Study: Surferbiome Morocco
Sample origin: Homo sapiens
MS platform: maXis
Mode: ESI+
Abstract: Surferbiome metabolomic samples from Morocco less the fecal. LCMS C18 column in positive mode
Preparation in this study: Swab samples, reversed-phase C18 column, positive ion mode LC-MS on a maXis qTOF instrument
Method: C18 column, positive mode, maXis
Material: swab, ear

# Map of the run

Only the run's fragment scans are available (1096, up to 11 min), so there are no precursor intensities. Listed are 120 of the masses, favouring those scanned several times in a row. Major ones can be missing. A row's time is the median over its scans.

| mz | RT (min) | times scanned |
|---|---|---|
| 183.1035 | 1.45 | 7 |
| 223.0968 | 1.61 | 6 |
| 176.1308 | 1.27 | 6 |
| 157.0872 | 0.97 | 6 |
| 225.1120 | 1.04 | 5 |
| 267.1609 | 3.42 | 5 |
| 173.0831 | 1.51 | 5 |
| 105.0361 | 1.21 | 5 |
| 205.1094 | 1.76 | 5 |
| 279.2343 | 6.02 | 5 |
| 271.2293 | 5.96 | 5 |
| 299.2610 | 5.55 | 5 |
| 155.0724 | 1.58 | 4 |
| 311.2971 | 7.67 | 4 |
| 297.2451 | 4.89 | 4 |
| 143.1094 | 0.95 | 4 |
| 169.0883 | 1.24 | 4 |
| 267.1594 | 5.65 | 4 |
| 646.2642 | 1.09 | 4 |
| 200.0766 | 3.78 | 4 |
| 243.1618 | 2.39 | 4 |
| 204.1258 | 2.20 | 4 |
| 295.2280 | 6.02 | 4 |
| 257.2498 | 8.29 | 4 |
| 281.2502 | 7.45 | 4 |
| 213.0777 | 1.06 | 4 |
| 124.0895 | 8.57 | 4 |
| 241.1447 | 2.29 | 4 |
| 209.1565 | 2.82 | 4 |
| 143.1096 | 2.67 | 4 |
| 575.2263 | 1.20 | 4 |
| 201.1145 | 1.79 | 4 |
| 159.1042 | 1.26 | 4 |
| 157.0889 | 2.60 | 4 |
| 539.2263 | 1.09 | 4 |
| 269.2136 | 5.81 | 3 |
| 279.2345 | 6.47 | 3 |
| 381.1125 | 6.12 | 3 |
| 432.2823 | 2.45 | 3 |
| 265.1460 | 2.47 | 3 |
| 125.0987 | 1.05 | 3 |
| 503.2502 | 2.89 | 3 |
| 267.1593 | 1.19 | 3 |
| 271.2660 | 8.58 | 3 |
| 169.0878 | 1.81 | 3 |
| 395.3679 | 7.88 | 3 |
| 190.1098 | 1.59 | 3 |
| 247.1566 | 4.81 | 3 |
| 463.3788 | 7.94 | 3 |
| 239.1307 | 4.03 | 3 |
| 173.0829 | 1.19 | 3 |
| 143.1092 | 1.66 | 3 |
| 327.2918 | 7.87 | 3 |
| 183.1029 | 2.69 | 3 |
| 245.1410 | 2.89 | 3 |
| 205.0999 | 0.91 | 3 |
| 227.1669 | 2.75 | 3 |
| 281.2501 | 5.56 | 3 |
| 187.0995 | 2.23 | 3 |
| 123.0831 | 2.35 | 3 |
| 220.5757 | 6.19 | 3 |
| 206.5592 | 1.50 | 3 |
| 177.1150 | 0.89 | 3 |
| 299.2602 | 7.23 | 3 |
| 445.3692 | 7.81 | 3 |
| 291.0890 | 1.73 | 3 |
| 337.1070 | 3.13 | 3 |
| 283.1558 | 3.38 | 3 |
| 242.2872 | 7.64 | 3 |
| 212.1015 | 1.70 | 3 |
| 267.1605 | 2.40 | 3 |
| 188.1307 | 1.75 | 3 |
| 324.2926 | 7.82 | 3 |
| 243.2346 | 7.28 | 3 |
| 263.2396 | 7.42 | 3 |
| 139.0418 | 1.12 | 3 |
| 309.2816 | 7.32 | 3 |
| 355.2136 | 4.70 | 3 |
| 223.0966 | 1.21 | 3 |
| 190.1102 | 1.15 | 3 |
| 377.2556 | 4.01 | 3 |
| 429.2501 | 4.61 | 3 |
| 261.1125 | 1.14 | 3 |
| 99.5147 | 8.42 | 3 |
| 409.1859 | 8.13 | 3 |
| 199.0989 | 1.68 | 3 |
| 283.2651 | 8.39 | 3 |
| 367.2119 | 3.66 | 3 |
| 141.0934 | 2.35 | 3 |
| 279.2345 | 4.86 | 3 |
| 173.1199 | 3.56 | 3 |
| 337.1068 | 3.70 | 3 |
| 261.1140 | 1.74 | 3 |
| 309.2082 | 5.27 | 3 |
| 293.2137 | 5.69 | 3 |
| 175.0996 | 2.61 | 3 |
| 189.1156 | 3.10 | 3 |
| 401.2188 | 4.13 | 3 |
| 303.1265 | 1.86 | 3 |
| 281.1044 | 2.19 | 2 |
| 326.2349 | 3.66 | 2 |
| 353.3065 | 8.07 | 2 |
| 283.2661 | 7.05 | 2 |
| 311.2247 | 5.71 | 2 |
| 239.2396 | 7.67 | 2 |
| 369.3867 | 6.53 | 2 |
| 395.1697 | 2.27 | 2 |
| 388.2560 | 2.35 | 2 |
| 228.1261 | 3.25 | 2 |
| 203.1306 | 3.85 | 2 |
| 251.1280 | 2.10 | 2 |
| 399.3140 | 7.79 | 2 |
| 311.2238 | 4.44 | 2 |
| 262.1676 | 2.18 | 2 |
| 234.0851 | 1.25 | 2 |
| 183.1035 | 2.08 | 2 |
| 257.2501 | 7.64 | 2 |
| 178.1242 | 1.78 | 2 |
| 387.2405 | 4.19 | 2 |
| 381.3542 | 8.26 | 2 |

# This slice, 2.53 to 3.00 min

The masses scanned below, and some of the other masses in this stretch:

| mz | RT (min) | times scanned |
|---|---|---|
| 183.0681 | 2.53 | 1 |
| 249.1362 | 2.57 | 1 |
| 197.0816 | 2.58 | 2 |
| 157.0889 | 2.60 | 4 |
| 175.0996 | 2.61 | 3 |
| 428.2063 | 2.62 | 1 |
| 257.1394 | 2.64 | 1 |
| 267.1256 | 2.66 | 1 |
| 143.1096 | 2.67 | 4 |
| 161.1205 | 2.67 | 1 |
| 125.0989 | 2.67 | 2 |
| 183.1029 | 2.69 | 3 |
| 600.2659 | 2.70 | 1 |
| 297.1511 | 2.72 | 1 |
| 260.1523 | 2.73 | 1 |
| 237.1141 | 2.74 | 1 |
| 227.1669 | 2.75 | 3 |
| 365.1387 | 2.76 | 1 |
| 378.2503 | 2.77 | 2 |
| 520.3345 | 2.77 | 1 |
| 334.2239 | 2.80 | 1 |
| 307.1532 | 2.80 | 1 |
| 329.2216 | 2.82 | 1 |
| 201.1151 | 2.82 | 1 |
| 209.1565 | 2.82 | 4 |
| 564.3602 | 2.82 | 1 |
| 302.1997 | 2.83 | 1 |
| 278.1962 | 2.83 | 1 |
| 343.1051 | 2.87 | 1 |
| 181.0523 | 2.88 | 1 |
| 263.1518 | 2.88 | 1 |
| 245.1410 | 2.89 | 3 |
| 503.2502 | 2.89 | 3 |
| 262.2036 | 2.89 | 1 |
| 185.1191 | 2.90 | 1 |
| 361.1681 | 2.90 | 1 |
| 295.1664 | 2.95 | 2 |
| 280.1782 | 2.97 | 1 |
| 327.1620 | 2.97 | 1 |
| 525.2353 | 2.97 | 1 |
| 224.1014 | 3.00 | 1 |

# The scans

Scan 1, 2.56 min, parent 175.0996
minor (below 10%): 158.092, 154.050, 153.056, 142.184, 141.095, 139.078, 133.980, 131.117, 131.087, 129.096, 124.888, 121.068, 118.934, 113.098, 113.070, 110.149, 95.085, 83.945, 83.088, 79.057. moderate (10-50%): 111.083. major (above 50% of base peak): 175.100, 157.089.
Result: Likely Suberic acid, O=C(O)CCCCCCC(=O)O (C8H14O4, [M+H]+). Confidence 0.76.
Chance of each structure for C8H14O4 [M+H]+: Suberic acid, O=C(O)CCCCCCC(=O)O, p=0.76; not listed, p=0.24
Assigned peaks: 175.100 = C8H15O4+ precursor; 157.089 = C8H13O3+ (loss of H2O); 139.078 = C8H11O2+ (loss of 2 H2O); 111.083 = C7H11O+ (loss of CH2O2 + H2O); 83.088 = C6H11+ (loss of C2H4O4)

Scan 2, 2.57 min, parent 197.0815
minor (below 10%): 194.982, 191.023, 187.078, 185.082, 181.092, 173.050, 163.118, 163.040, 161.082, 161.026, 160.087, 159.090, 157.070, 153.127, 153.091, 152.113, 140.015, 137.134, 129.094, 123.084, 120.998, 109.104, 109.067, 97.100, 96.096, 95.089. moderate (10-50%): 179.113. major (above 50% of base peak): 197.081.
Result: Elutes with scan 1, and the two masses fit one molecule, C8H14O4, as [M+H]+ there and [M+Na]+ here. Going by this scan only: Ion formula probably C10H13O4+. A better scan would help confirm this.

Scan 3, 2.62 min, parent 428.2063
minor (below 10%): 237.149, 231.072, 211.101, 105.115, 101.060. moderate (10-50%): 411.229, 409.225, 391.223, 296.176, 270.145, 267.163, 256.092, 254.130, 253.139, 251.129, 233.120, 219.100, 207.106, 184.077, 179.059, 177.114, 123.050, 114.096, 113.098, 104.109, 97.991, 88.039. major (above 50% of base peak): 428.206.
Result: Tentatively the lipid LPC 9:1;O2 (C17H34NO9P, [M+H]+). A better scan would help confirm this. Confidence 0.65.
Assigned peaks: 428.206 = C17H35NO9P+ precursor; 267.163 = C15H23O4+; 251.129 = C14H19O4+; 237.149 = C14H21O3+; 233.120 = C14H17O3+; 177.114 = C8H17O4+; 113.098 = C7H13O+; 104.109 = C5H14NO+; 101.060 = C5H9O2+; 88.039 = C3H6NO2+

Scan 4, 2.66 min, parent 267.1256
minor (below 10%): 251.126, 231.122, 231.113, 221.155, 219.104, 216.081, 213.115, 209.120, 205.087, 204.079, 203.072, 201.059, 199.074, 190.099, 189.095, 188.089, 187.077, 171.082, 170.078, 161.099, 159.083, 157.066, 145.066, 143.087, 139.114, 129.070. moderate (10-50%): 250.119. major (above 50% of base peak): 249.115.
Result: Composition C14H19O5+; not identified further. Confidence 1.00.
Assigned peaks: 249.115 = C14H17O4+ (loss of H2O); 219.104 = C13H15O3+ (loss of CH4O2); 189.095 = C12H13O2+ (loss of C2H6O3); 187.077 = C12H11O2+; 159.083 = C11H11O+; 157.066 = C11H9O+

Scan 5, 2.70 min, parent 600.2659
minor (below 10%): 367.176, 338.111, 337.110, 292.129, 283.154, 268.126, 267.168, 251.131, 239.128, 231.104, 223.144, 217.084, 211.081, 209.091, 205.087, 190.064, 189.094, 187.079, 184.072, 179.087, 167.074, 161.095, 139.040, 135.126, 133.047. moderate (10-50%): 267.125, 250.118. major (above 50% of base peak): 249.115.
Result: C28H38O13, [M+NH4]+: Lyoniresinol 9'-glucoside or an isomer (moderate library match). COc1cc(C2c3c(cc(OC)c(O)c3OC)CC(CO)C2COC2OC(CO)C(O)C(O)C2O)cc(OC)c1O The spectrum does not separate it from COc1cc(C2c3c(cc(OC)c(O)c3OC)CC(COC3OC(CO)C(O)C(O)C3O)C2CO)cc(OC)c1O. Compound class: Lignan glycosides.
Assigned peaks: 267.125 = C14H19O5+; 251.131 = C14H19O4+; 249.115 = C14H17O4+; 231.104 = C14H15O3+; 189.094 = C12H13O2+

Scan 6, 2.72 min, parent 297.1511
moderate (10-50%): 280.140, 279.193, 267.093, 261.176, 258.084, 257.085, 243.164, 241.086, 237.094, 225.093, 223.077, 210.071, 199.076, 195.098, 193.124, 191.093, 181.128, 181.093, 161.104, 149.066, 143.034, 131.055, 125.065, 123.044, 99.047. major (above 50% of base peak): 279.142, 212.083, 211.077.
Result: Ion formula probably C19H21O3+.

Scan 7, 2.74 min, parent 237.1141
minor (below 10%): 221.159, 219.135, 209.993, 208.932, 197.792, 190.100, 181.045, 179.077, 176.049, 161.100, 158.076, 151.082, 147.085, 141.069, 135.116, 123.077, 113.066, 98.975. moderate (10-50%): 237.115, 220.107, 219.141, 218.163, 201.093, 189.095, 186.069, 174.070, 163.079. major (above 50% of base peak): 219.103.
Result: Ion formula probably C13H17O4+. Confidence 0.90.
Assigned peaks: 237.115 = C13H17O4+ precursor; 219.103 = C13H15O3+ (loss of H2O); 201.093 = C13H13O2+ (loss of 2 H2O); 189.095 = C12H13O2+ (loss of CH4O2); 135.116 = C10H15+

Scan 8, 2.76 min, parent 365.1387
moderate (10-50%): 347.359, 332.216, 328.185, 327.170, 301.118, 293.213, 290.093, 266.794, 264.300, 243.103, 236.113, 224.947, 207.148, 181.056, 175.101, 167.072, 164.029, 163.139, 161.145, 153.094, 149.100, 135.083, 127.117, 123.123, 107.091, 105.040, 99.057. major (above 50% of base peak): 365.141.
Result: Composition C20H22NaO5+; not identified further. This ion alone may not settle the call. Some main peaks are unassigned, so the spectrum may be mixed.

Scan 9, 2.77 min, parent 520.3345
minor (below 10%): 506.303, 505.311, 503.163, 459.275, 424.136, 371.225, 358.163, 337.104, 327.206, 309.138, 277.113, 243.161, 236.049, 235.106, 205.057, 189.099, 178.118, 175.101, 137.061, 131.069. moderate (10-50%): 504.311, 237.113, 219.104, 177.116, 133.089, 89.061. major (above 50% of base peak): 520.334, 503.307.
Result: Composition C22H50NO12+; not identified further. Confidence 1.00. Class: Organooxygen compounds.
Assigned peaks: 520.334 = C22H50NO12+ precursor; 503.307 = C22H47O12+ (loss of NH3); 327.206 = C14H31O8+; 243.161 = C13H23O4+; 237.113 = C13H17O4+; 219.104 = C13H15O3+; 137.061 = C8H9O2+; 133.089 = C6H13O3+; 89.061 = C4H9O2+

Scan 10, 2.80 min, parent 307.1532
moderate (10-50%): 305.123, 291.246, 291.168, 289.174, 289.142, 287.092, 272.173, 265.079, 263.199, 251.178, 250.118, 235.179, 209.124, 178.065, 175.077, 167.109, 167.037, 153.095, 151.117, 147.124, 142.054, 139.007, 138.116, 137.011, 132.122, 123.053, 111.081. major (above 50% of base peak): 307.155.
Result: Ion formula probably C15H24NaO5+. This ion alone may not settle the call. Some main peaks are unassigned, so the spectrum may be mixed.

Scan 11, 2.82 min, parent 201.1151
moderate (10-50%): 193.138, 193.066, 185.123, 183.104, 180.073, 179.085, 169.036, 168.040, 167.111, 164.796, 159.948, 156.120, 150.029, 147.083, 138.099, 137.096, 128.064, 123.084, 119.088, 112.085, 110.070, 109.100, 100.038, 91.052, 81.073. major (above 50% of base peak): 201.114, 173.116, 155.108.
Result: Composition C10H17O4+; not identified further. A better scan would help confirm this.

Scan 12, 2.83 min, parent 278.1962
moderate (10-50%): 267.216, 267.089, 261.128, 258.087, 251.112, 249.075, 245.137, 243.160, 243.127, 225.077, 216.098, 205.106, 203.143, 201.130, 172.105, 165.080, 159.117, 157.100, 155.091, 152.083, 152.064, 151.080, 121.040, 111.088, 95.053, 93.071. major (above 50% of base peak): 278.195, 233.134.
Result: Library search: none. No formula scored well. Losses from the precursor: H2O + NH3 to 243.160. By mass alone: 93.071 C7H9+.

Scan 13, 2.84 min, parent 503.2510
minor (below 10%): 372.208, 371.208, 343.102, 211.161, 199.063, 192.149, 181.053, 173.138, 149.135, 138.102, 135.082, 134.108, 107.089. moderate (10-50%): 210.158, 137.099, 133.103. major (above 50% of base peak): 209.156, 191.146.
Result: Likely formula C24H38O11 ([M+H]+, ion C24H39O11+). Confidence 0.96. Class: Fatty Acyls.
Chance of each structure for C24H38O11 [M+H]+: CC1=C(C=CC(C)OC2OC(COC3OCC(O)C(O)C3O)C(O)C(O)C2O)C(C)(C)CC(=O)C1, p=0.25; CC1=CC(=O)CC(C)(C)C1C=CC(C)OC1OC(COC2OC(CO)C(O)C2O)C(O)C(O)C1O, p=0.07; CC1=C(C=CC(C)OC2OC(CO)C(O)C(O)C2OC2OCC(O)(CO)C2O)C(C)(C)CC(=O)C1, p=0.05; 3-Oxo-alpha-ionol 9-[apiosyl-(1->6)-glucoside], CC1=CC(=O)CC(C)(C)C1C=CC(C)OC1OC(COC2OCC(O)(CO)C2O)C(O)C(O)C1O, p=0.03; not listed, p=0.60
Assigned peaks: 371.208 = C19H31O7+; 209.156 = C13H21O2+; 191.146 = C13H19O+; 181.053 = C9H9O4+; 149.135 = C11H17+; 137.099 = C9H13O+; 135.082 = C9H11O+; 133.103 = C10H13+

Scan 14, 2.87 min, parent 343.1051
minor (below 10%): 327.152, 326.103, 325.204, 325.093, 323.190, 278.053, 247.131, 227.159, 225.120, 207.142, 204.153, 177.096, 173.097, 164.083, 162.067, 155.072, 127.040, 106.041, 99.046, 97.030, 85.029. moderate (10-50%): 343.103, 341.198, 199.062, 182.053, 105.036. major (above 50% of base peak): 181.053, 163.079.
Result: Composition C15H19O9+; not identified further. A better scan would help confirm this.

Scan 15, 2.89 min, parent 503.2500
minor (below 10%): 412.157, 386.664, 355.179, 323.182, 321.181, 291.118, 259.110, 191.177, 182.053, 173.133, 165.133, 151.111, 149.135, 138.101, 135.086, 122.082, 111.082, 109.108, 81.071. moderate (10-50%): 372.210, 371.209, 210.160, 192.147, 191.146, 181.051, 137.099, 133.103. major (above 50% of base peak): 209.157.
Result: Likely formula C24H38O11 ([M+H]+, ion C24H39O11+). Confidence 0.92. Class: Fatty Acyls.
Chance of each structure for C24H38O11 [M+H]+: CC1=C(C=CC(C)OC2OC(COC3OCC(O)C(O)C3O)C(O)C(O)C2O)C(C)(C)CC(=O)C1, p=0.16; not listed, p=0.84
Assigned peaks: 371.209 = C19H31O7+; 355.179 = C18H27O7+; 209.157 = C13H21O2+; 191.146 = C13H19O+; 181.051 = C9H9O4+; 173.133 = C13H17+; 149.135 = C11H17+; 133.103 = C10H13+; 111.082 = C7H11O+; 81.071 = C6H9+

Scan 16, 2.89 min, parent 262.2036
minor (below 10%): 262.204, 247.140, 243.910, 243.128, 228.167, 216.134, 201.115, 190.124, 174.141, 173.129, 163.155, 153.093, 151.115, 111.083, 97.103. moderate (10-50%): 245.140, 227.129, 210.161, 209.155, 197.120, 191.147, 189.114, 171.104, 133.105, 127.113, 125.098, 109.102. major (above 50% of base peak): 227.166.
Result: Ion formula probably C13H28NO4+. Confidence 0.60.
Assigned peaks: 262.204 = C13H28NO4+ precursor; 227.166 = C13H23O3+ (loss of H2O + NH3); 209.155 = C13H21O2+ (loss of 2 H2O + NH3); 189.114 = C9H17O4+ (loss of C4H11N); 127.113 = C8H15O+; 125.098 = C8H13O+; 109.102 = C8H13+; 97.103 = C7H13+

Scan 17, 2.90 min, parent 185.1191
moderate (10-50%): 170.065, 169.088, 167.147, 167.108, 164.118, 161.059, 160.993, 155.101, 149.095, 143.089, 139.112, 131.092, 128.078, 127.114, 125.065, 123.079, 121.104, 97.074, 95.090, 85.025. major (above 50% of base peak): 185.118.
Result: Likely formula C10H16O3 ([M+H]+, ion C10H17O3+).

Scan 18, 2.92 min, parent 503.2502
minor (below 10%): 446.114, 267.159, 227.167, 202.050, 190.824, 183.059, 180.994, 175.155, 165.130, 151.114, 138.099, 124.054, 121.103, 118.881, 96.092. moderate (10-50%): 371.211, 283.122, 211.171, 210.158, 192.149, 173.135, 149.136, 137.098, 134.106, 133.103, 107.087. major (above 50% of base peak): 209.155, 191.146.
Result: Composition C24H39O11+; not identified further. Confidence 0.99.
Chance of each structure for C24H38O11 [M+H]+: CC1=C(C=CC(C)OC2OC(COC3OCC(O)C(O)C3O)C(O)C(O)C2O)C(C)(C)CC(=O)C1, p=0.19; CC1=C(C=CC(C)OC2OC(CO)C(O)C(O)C2OC2OCC(O)(CO)C2O)C(C)(C)CC(=O)C1, p=0.14; not listed, p=0.67
Assigned peaks: 371.211 = C19H31O7+; 283.122 = C14H19O6+; 267.159 = C15H23O4+; 227.167 = C13H23O3+; 211.171 = C13H23O2+; 209.155 = C13H21O2+; 191.146 = C13H19O+; 173.135 = C13H17+; 165.130 = C11H17O+; 151.114 = C10H15O+; 137.098 = C9H13O+; 133.103 = C10H13+; 121.103 = C9H13+; 107.087 = C8H11+

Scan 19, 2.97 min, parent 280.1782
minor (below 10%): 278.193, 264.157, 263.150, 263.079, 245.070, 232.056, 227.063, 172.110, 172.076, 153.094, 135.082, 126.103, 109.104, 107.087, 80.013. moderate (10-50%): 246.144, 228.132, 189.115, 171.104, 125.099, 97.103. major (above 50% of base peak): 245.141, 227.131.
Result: C12H22O6, [M+NH4]+: MG 9:1;O2 or an isomer (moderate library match). The places of the oxygens and of any double bond are not determined. (monoacylglycerol).
Assigned peaks: 245.141 = C12H21O5+ (loss of H2O + NH3); 227.131 = C12H19O4+ (loss of 2 H2O + NH3); 171.104 = C9H15O3+; 135.082 = C9H11O+; 125.099 = C8H13O+; 107.087 = C8H11+

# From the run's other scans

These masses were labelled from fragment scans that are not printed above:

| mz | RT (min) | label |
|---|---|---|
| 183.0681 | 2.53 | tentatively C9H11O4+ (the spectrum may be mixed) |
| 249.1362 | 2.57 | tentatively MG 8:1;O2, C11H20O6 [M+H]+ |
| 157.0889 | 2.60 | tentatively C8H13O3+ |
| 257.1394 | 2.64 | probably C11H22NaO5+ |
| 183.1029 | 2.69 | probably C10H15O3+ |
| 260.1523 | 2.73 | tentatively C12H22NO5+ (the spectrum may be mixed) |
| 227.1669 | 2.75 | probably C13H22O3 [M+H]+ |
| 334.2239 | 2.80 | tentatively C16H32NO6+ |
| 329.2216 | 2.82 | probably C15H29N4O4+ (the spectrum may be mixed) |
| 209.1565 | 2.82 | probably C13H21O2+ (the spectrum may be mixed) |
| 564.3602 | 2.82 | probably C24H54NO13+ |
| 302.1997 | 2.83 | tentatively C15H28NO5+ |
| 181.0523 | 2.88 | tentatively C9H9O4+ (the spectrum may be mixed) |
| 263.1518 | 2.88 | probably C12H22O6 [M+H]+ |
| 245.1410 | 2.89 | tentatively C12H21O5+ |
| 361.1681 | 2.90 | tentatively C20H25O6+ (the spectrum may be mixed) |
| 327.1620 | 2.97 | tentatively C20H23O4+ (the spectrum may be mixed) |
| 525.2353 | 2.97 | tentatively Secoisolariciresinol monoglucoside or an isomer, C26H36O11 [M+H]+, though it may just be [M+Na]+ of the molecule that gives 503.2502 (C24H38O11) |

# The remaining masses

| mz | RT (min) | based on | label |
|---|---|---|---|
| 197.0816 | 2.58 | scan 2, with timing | tentatively C10H13O4+, though it may just be [M+Na]+ of the molecule that gives 175.0996 (likely Suberic acid) |
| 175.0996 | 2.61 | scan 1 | likely Suberic acid, C8H14O4 [M+H]+ |
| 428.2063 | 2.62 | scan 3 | tentatively LPC 9:1;O2, C17H34NO9P [M+H]+ |
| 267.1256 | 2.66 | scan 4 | C14H19O5+ |
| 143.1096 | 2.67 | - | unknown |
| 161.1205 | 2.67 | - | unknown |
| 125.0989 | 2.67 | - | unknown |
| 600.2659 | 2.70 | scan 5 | tentatively Lyoniresinol 9'-glucoside or an isomer, C28H38O13 [M+NH4]+ |
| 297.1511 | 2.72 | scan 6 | tentatively C19H21O3+ |
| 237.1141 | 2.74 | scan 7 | tentatively C13H17O4+ |
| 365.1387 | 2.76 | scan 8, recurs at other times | probably C20H22NaO5+ (the spectrum may be mixed) (perhaps background, or a peak's tail) |
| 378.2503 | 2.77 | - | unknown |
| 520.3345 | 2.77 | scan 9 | C22H50NO12+ |
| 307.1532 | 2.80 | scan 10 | tentatively C15H24NaO5+ (the spectrum may be mixed) |
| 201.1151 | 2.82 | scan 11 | probably C10H17O4+ |
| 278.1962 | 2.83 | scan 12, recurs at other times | unknown (perhaps background, or a peak's tail) |
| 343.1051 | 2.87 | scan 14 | probably C15H19O9+ |
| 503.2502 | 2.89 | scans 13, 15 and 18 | probably C24H38O11 [M+H]+ |
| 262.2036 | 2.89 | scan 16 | tentatively C13H28NO4+ |
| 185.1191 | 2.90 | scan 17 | probably C10H16O3 [M+H]+ |
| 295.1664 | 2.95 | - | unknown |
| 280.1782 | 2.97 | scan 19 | tentatively MG 9:1;O2 or an isomer, C12H22O6 [M+NH4]+ |
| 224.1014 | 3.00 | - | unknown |